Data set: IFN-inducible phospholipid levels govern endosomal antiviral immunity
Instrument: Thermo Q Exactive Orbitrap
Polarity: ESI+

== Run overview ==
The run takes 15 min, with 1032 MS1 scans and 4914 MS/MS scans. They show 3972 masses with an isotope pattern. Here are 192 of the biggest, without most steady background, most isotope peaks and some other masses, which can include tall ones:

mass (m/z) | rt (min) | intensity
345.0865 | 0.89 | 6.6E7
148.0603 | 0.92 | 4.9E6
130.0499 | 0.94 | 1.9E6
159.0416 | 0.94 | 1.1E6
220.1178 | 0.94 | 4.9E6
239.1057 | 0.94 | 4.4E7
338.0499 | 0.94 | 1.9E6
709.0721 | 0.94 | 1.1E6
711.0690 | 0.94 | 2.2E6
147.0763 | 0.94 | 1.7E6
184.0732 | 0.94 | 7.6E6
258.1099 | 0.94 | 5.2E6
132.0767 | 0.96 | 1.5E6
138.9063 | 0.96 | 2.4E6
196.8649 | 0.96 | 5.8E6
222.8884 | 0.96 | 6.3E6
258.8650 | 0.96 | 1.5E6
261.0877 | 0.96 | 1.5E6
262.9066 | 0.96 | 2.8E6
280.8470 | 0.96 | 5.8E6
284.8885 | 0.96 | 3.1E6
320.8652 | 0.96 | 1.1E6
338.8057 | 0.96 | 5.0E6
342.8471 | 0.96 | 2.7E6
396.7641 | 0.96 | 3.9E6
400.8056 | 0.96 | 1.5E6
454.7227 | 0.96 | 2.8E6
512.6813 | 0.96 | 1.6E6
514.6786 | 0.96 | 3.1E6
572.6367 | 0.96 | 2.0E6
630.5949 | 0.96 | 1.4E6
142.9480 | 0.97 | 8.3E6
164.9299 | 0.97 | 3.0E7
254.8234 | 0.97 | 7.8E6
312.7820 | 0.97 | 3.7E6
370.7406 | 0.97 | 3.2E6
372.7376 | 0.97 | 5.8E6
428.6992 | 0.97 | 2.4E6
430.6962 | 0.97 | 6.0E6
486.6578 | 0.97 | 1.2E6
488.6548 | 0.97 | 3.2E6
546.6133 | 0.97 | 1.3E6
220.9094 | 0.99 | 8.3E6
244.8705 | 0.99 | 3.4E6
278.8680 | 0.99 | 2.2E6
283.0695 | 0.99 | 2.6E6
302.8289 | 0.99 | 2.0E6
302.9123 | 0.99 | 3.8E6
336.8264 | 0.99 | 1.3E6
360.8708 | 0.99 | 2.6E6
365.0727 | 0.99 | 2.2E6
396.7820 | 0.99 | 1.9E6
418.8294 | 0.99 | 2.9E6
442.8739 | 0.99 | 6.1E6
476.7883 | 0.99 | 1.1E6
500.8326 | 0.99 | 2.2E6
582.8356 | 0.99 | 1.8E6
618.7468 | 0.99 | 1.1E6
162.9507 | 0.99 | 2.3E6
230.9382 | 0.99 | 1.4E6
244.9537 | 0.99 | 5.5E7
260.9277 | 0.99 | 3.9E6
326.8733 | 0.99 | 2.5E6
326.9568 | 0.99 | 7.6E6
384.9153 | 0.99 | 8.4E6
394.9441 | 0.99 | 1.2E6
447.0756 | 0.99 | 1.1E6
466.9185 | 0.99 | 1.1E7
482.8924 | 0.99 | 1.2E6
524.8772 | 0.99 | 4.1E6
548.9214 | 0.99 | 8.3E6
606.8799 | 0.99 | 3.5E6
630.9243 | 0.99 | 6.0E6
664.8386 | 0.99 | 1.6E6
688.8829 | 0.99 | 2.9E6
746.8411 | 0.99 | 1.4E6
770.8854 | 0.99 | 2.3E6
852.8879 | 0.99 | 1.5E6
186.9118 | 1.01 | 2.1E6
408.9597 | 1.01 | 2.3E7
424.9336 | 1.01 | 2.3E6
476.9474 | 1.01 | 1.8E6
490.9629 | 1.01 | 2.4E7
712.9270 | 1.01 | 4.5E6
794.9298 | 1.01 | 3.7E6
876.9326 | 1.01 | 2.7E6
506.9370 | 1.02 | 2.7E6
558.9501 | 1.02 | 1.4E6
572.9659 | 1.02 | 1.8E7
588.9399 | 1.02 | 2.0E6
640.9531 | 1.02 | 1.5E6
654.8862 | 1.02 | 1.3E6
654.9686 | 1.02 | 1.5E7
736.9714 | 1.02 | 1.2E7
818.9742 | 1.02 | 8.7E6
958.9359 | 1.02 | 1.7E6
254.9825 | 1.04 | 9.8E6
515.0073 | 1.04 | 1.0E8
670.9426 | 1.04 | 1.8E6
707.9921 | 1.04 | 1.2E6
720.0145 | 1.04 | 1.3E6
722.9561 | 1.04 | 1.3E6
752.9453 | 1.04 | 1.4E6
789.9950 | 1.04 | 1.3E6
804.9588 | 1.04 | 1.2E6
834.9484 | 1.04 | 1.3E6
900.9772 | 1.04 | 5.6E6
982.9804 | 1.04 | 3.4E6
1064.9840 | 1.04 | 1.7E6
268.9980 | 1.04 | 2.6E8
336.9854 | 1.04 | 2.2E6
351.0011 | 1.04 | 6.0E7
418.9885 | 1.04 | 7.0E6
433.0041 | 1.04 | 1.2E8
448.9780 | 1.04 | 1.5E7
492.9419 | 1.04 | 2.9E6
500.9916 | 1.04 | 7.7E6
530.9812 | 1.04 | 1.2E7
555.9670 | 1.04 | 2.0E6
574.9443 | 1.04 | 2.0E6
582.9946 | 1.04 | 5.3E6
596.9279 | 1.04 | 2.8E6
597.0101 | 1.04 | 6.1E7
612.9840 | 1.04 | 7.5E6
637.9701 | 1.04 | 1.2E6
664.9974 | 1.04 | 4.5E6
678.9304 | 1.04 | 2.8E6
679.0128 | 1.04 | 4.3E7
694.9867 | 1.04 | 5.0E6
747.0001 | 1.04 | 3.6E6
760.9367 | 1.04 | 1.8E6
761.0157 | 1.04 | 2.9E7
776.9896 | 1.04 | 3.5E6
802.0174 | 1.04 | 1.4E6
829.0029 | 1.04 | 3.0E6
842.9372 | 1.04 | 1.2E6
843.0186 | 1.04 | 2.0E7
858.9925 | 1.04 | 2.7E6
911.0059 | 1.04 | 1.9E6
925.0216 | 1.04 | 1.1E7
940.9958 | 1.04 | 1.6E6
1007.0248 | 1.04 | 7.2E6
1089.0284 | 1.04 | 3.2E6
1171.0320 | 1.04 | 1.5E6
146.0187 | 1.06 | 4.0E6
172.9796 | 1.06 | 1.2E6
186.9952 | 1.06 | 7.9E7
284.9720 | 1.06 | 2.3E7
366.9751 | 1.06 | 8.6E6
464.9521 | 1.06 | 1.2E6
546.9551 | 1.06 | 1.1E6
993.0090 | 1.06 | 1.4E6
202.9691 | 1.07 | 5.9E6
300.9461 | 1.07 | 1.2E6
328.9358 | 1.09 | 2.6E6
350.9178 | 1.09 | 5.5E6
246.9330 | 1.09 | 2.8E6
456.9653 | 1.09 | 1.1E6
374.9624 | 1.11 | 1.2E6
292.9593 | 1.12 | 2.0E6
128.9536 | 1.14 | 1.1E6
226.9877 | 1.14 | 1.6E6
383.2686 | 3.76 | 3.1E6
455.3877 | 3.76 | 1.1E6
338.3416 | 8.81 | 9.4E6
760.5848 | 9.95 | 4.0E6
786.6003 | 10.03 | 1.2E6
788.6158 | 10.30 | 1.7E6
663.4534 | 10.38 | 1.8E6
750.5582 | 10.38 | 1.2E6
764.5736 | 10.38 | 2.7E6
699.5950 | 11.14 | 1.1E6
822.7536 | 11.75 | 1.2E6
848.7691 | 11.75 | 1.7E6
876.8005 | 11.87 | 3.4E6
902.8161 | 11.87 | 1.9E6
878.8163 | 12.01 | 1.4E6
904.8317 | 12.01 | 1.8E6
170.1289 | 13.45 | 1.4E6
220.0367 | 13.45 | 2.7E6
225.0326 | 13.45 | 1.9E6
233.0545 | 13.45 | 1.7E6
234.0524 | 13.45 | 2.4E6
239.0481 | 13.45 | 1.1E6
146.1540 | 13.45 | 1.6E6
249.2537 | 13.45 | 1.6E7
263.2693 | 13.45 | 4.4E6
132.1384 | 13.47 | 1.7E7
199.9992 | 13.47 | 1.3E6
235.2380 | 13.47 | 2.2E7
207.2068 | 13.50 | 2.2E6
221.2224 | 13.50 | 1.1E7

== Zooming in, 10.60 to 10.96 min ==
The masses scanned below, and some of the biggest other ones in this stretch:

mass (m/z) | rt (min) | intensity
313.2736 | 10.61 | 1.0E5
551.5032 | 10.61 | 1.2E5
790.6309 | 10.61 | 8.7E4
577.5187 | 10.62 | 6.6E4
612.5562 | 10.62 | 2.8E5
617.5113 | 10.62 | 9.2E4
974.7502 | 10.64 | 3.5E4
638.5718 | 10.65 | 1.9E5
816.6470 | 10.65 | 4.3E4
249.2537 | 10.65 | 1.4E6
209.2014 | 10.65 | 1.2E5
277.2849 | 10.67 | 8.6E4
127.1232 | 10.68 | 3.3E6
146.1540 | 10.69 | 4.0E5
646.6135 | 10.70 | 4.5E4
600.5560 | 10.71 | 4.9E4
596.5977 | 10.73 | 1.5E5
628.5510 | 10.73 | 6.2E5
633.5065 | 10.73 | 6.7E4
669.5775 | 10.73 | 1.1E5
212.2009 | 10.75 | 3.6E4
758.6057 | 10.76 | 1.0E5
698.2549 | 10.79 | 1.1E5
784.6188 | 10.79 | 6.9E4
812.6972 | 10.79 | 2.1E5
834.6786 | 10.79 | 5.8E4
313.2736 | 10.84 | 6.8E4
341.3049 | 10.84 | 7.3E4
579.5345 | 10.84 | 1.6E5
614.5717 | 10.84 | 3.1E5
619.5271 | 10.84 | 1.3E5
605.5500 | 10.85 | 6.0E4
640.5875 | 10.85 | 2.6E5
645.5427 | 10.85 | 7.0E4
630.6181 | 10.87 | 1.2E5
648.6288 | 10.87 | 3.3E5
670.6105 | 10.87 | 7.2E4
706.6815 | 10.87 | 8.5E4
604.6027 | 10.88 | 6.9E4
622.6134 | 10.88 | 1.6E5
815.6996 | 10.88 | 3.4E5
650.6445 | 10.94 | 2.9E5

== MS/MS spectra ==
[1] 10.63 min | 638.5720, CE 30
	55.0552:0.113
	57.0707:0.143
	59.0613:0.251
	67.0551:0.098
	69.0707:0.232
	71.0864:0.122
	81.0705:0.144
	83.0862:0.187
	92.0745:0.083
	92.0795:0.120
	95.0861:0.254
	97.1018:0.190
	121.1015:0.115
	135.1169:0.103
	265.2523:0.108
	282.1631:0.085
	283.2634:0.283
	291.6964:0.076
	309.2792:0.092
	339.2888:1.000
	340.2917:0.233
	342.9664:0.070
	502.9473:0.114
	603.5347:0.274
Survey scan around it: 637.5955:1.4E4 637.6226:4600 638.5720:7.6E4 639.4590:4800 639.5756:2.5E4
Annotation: DG 18:1_18:1, C39H72O5, [M+NH4]+; diacylglycerol by its class-specific fragments. Double-bond positions are not determined.
Fragment ions: m/z 603.5347 C39H71O4+ | m/z 309.2792 C20H37O2+ | m/z 283.2634 C18H35O2+ | m/z 135.1169 C10H15+ | m/z 121.1015 C9H13+ | m/z 97.1018 C7H13+ | m/z 95.0861 C7H11+ | m/z 83.0862 C6H11+ | m/z 81.0705 C6H9+ | m/z 71.0864 C5H11+ | m/z 69.0707 C5H9+ | m/z 67.0551 C5H7+ | m/z 57.0707 C4H9+ | m/z 55.0552 C4H7+

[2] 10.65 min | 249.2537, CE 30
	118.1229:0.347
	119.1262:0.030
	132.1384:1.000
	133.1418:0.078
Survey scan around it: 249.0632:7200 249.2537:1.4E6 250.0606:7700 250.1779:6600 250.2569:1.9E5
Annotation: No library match. Formula: undetermined. Small ions: 132.1384 C7H18NO+, 118.1229 C6H16NO+.

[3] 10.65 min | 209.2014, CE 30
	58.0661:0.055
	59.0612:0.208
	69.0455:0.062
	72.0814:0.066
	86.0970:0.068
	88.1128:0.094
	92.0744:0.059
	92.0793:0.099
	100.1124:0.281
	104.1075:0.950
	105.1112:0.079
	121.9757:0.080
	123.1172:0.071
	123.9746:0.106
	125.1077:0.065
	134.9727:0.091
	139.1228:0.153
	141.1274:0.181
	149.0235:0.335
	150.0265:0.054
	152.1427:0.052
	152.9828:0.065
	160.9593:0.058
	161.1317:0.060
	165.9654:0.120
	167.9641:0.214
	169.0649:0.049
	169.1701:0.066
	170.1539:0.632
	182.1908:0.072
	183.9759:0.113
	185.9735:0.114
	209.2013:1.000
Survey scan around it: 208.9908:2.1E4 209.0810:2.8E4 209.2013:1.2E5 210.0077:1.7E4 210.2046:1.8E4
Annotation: Tentative composition C13H25N2+. This spectrum alone may not be enough to confirm it. Much of the strong signal is not assigned to this ion.

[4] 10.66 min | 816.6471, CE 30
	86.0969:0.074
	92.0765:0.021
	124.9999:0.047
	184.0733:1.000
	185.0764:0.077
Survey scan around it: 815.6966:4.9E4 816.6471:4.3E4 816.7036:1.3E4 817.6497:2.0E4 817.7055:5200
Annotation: PC 38:1, C46H90NO8P, [M+H]+; phosphatidylcholine by its class-specific fragments.
Fragment ions: m/z 184.0733 C5H15NO4P+ | m/z 124.9999 C2H6O4P+ | m/z 86.0969 C5H12N+

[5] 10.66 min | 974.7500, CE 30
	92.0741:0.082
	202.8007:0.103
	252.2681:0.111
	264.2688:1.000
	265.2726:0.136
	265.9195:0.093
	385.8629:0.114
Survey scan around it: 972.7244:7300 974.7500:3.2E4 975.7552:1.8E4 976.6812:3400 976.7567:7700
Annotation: Likely the lipid Hex2Cer 42:1;O2 (C54H103NO13, [M+H]+). (p = 0.82).
Fragment ions: m/z 264.2688 C18H34N+

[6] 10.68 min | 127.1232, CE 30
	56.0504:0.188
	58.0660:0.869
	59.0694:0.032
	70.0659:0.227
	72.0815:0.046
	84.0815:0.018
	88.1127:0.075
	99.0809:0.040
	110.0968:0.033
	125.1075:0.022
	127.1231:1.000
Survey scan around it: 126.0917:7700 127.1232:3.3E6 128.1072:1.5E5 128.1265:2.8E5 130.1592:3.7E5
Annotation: C7H15N2+; most likely C7H14N2 as [M+H]+. No structure assigned. (p = 0.71).
Fragment ions: m/z 127.1231 C7H15N2+ (precursor) | m/z 88.1127 C5H14N+ | m/z 72.0815 C4H10N+ | m/z 70.0659 C4H8N+ | m/z 58.0660 C3H8N+ | m/z 56.0504 C3H6N+

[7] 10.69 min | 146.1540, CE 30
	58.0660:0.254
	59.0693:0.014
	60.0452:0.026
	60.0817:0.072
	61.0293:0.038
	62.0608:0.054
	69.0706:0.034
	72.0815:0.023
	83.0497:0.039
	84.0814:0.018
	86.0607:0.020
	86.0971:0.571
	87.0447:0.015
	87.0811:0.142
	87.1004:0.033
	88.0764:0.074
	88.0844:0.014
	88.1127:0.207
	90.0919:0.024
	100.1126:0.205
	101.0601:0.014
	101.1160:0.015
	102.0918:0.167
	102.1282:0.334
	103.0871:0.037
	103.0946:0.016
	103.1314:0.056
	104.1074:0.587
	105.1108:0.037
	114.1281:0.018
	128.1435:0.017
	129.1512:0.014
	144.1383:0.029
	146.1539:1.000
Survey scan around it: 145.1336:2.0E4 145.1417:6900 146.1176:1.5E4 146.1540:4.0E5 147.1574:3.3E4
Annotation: The ion is C8H20NO+. (p = 0.93).
Fragment ions: m/z 146.1539 C8H20NO+ (precursor) | m/z 104.1074 C5H14NO+ | m/z 102.1282 C6H16N+ | m/z 102.0918 C5H12NO+ | m/z 100.1126 C6H14N+ | m/z 90.0919 C4H12NO+ | m/z 88.1127 C5H14N+ | m/z 88.0764 C4H10NO+ | m/z 87.0811 C5H11O+ | m/z 86.0971 C5H12N+ | m/z 69.0706 C5H9+ | m/z 62.0608 C2H8NO+ | m/z 60.0817 C3H10N+ | m/z 60.0452 C2H6NO+ | m/z 58.0660 C3H8N+

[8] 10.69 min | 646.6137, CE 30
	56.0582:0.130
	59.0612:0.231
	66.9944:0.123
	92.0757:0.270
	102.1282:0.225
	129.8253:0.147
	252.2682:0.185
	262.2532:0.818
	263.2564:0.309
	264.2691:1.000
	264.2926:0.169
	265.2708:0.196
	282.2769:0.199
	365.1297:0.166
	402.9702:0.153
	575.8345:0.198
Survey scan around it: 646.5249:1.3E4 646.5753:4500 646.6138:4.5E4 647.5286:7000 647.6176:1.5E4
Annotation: Lipid Cer 42:3;O2 (C42H79NO3, [M+H]+); chains and positions are not fixed.

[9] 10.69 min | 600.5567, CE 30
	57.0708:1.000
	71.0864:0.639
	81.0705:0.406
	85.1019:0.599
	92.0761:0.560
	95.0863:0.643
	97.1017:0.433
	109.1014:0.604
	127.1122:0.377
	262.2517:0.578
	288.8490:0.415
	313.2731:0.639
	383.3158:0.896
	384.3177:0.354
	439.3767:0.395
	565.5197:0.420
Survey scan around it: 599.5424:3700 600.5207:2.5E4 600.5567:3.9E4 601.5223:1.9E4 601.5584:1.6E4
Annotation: Tentative composition C36H74NO5+.
Fragment ions: m/z 565.5197 C36H69O4+ | m/z 127.1122 C8H15O+ | m/z 109.1014 C8H13+ | m/z 97.1017 C7H13+ | m/z 95.0863 C7H11+ | m/z 85.1019 C6H13+ | m/z 81.0705 C6H9+ | m/z 71.0864 C5H11+ | m/z 57.0708 C4H9+

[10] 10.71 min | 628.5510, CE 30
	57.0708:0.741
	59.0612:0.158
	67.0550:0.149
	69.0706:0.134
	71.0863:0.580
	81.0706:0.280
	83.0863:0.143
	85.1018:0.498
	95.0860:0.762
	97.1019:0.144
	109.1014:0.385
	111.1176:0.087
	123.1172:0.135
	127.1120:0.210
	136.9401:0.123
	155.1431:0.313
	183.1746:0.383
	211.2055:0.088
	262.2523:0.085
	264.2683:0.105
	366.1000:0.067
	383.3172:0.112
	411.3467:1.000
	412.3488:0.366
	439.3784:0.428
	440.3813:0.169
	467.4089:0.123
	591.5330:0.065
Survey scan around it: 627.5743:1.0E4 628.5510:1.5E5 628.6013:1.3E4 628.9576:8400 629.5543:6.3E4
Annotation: Lipid: TG 34:0 (C37H70O6, [M+NH4]+).
Fragment ions: m/z 439.3784 C27H51O4+ | m/z 383.3172 C23H43O4+ | m/z 211.2055 C14H27O+ | m/z 183.1746 C12H23O+ | m/z 155.1431 C10H19O+ | m/z 127.1120 C8H15O+ | m/z 123.1172 C9H15+ | m/z 111.1176 C8H15+ | m/z 109.1014 C8H13+ | m/z 97.1019 C7H13+ | m/z 95.0860 C7H11+ | m/z 85.1018 C6H13+ | m/z 83.0863 C6H11+ | m/z 81.0706 C6H9+ | m/z 71.0863 C5H11+ | m/z 69.0706 C5H9+ | m/z 67.0550 C5H7+ | m/z 57.0708 C4H9+

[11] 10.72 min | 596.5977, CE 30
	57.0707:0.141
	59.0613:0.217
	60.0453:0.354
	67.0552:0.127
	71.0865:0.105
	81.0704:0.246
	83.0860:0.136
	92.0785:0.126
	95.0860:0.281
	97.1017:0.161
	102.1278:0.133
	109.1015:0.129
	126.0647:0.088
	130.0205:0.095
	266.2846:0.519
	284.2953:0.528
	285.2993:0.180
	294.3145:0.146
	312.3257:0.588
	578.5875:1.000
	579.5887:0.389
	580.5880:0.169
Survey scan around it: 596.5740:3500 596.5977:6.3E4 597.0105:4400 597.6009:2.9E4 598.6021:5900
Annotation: C38H78NO3+; most likely C38H77NO3 as [M+H]+. No structure assigned. (p = 0.96). Class: Sphingolipids.
Fragment ions: m/z 578.5875 C38H76NO2+ | m/z 284.2953 C18H38NO+ | m/z 266.2846 C18H36N+ | m/z 109.1015 C8H13+ | m/z 102.1278 C6H16N+ | m/z 97.1017 C7H13+ | m/z 95.0860 C7H11+ | m/z 83.0860 C6H11+ | m/z 81.0704 C6H9+ | m/z 71.0865 C5H11+ | m/z 67.0552 C5H7+ | m/z 60.0453 C2H6NO+ | m/z 57.0707 C4H9+

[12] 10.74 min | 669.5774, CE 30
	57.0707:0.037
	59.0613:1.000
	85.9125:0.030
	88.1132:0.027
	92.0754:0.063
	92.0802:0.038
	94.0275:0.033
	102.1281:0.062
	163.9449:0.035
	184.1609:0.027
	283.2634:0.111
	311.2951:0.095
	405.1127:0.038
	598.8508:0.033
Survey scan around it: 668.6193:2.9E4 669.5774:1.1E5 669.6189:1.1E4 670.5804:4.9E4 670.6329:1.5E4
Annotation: Tentative composition C39H77N2O6+. Another ion of the same compound would help confirm this. (p = 0.87).
Fragment ions: m/z 311.2951 C20H39O2+ | m/z 283.2634 C18H35O2+ | m/z 102.1281 C6H16N+ | m/z 59.0613 C2H7N2+

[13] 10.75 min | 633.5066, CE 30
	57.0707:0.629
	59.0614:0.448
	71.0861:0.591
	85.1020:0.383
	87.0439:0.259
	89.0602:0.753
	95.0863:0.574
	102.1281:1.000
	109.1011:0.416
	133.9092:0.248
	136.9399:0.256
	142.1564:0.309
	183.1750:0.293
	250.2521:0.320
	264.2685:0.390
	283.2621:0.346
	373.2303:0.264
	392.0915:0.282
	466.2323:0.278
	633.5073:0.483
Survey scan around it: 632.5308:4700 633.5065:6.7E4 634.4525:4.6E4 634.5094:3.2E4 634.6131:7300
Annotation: Elutes with scan 10, and the two masses fit one molecule, C37H70O6, as [M+NH4]+ there and [M+Na]+ here. So this ion is probably C37H70NaO6+.

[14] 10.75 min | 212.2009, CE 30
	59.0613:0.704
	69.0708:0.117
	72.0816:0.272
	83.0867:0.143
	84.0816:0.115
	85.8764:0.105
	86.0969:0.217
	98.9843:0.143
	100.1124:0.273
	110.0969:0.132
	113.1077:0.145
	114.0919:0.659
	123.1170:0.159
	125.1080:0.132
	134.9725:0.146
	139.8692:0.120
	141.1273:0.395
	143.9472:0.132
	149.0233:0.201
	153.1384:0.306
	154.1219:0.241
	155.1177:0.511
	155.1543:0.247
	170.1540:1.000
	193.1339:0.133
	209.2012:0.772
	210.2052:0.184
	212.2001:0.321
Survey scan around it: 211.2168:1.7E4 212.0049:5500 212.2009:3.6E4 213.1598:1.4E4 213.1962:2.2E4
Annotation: C13H26NO+; most likely C13H25NO as [M+H]+. No structure assigned.

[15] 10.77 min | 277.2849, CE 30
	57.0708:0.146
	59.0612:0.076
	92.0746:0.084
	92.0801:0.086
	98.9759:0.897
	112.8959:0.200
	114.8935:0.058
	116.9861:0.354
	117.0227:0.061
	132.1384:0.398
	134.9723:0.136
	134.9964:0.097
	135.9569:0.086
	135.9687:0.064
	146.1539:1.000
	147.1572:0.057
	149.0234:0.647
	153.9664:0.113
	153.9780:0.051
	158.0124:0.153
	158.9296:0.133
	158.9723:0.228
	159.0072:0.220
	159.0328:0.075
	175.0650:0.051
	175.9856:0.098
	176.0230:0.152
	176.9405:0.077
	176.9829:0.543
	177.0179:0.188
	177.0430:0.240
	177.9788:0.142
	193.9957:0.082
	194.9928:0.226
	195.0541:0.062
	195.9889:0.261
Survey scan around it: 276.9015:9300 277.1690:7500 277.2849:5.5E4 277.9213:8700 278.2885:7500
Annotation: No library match. Formula: undetermined. Small ions: 146.1539 C8H20NO+, 132.1384 C7H18NO+.

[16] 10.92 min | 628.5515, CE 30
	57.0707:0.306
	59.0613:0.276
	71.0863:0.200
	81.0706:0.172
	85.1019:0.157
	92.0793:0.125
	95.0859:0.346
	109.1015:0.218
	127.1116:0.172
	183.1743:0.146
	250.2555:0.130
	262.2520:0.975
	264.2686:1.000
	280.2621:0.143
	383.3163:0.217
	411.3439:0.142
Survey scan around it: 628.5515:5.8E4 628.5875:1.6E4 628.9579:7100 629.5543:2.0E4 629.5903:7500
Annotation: The ion is C37H74NO6+. (p = 0.99).
Fragment ions: m/z 383.3163 C23H43O4+ | m/z 264.2686 C18H34N+ | m/z 183.1743 C12H23O+ | m/z 127.1116 C8H15O+ | m/z 109.1015 C8H13+ | m/z 95.0859 C7H11+ | m/z 85.1019 C6H13+ | m/z 81.0706 C6H9+ | m/z 71.0863 C5H11+ | m/z 57.0707 C4H9+

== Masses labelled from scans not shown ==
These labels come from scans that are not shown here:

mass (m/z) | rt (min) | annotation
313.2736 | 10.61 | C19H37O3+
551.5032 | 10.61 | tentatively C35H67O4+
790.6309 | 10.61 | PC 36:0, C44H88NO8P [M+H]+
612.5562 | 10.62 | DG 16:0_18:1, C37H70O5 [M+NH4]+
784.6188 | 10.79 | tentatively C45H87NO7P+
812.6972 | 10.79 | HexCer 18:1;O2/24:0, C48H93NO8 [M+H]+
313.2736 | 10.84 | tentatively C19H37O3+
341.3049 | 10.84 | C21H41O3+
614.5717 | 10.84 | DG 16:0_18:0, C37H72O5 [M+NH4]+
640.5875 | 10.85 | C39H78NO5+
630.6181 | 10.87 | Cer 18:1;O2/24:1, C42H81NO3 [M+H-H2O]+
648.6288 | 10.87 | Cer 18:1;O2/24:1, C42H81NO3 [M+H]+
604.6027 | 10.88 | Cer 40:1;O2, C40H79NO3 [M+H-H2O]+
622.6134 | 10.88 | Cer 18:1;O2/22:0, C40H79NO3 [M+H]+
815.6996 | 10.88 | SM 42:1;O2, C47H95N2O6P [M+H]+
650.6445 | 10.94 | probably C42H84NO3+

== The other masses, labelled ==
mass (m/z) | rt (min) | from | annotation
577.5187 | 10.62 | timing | probably [M+H-H2O]+ of the molecule that gives 612.5562 (DG 16:0_18:1)
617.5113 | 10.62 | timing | probably [M+Na]+ of the molecule that gives 612.5562 (DG 16:0_18:1)
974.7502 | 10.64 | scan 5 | likely Hex2Cer 42:1;O2, C54H103NO13 [M+H]+
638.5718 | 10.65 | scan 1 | DG 18:1_18:1, C39H72O5 [M+NH4]+
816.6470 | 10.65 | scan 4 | PC 38:1, C46H90NO8P [M+H]+
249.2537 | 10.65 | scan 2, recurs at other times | not assigned (perhaps background, or a peak's tail)
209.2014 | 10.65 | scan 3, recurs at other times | tentatively C13H25N2+ (the spectrum may be mixed) (perhaps background, or a peak's tail)
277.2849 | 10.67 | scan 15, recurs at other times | not assigned (perhaps background, or a peak's tail)
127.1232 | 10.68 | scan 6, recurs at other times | probably C7H14N2 [M+H]+ (perhaps background, or a peak's tail)
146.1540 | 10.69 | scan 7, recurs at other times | C8H20NO+ (perhaps background, or a peak's tail)
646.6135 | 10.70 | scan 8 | likely Cer 42:3;O2, C42H79NO3 [M+H]+
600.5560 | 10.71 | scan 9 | tentatively C36H74NO5+
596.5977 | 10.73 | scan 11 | probably C38H77NO3 [M+H]+
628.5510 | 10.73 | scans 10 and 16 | TG 34:0, C37H70O6 [M+NH4]+
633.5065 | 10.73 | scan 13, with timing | probably [M+Na]+ of the molecule that gives 628.5510 (TG 34:0)
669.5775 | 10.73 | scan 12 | tentatively C39H77N2O6+
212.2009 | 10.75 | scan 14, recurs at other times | probably C13H25NO [M+H]+ (perhaps background, or a peak's tail)
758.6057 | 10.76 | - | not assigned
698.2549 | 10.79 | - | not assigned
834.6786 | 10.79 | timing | probably [M+Na]+ of the molecule that gives 812.6972 (HexCer 18:1;O2/24:0)
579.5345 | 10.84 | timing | probably [M+H-H2O]+ of the molecule that gives 614.5717 (DG 16:0_18:0)
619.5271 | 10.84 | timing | probably [M+Na]+ of the molecule that gives 614.5717 (DG 16:0_18:0)
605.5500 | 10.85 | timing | probably [M+H-H2O]+ of the molecule that gives 640.5875 (C39H74O5)
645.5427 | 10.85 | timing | probably [M+Na]+ of the molecule that gives 640.5875 (C39H74O5)
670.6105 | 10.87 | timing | probably [M+Na]+ of the molecule that gives 648.6288 (Cer 18:1;O2/24:1)
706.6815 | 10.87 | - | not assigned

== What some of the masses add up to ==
- At 10.62 min, 3 masses probably come from one molecule, DG 16:0_18:1 (C37H70O5): 612.5562 [M+NH4]+, 617.5113 [M+Na]+ and 577.5187 [M+H-H2O]+.
- At 10.73 min, 2 masses probably come from one molecule, TG 34:0 (C37H70O6): 628.5510 [M+NH4]+ and 633.5065 [M+Na]+.
- At 10.79 min, 2 masses probably come from one molecule, HexCer 18:1;O2/24:0 (C48H93NO8): 812.6972 [M+H]+ and 834.6786 [M+Na]+.
- At 10.84 min, 3 masses probably come from one molecule, DG 16:0_18:0 (C37H72O5): 614.5717 [M+NH4]+, 619.5271 [M+Na]+ and 579.5345 [M+H-H2O]+.
- At 10.85 min, 3 masses probably come from one molecule, C39H74O5: 640.5875 [M+NH4]+, 645.5427 [M+Na]+ and 605.5500 [M+H-H2O]+.
- At 10.87 min, 2 masses probably come from one molecule, Cer 18:1;O2/24:1 (C42H81NO3): 648.6288 [M+H]+ and 670.6105 [M+Na]+.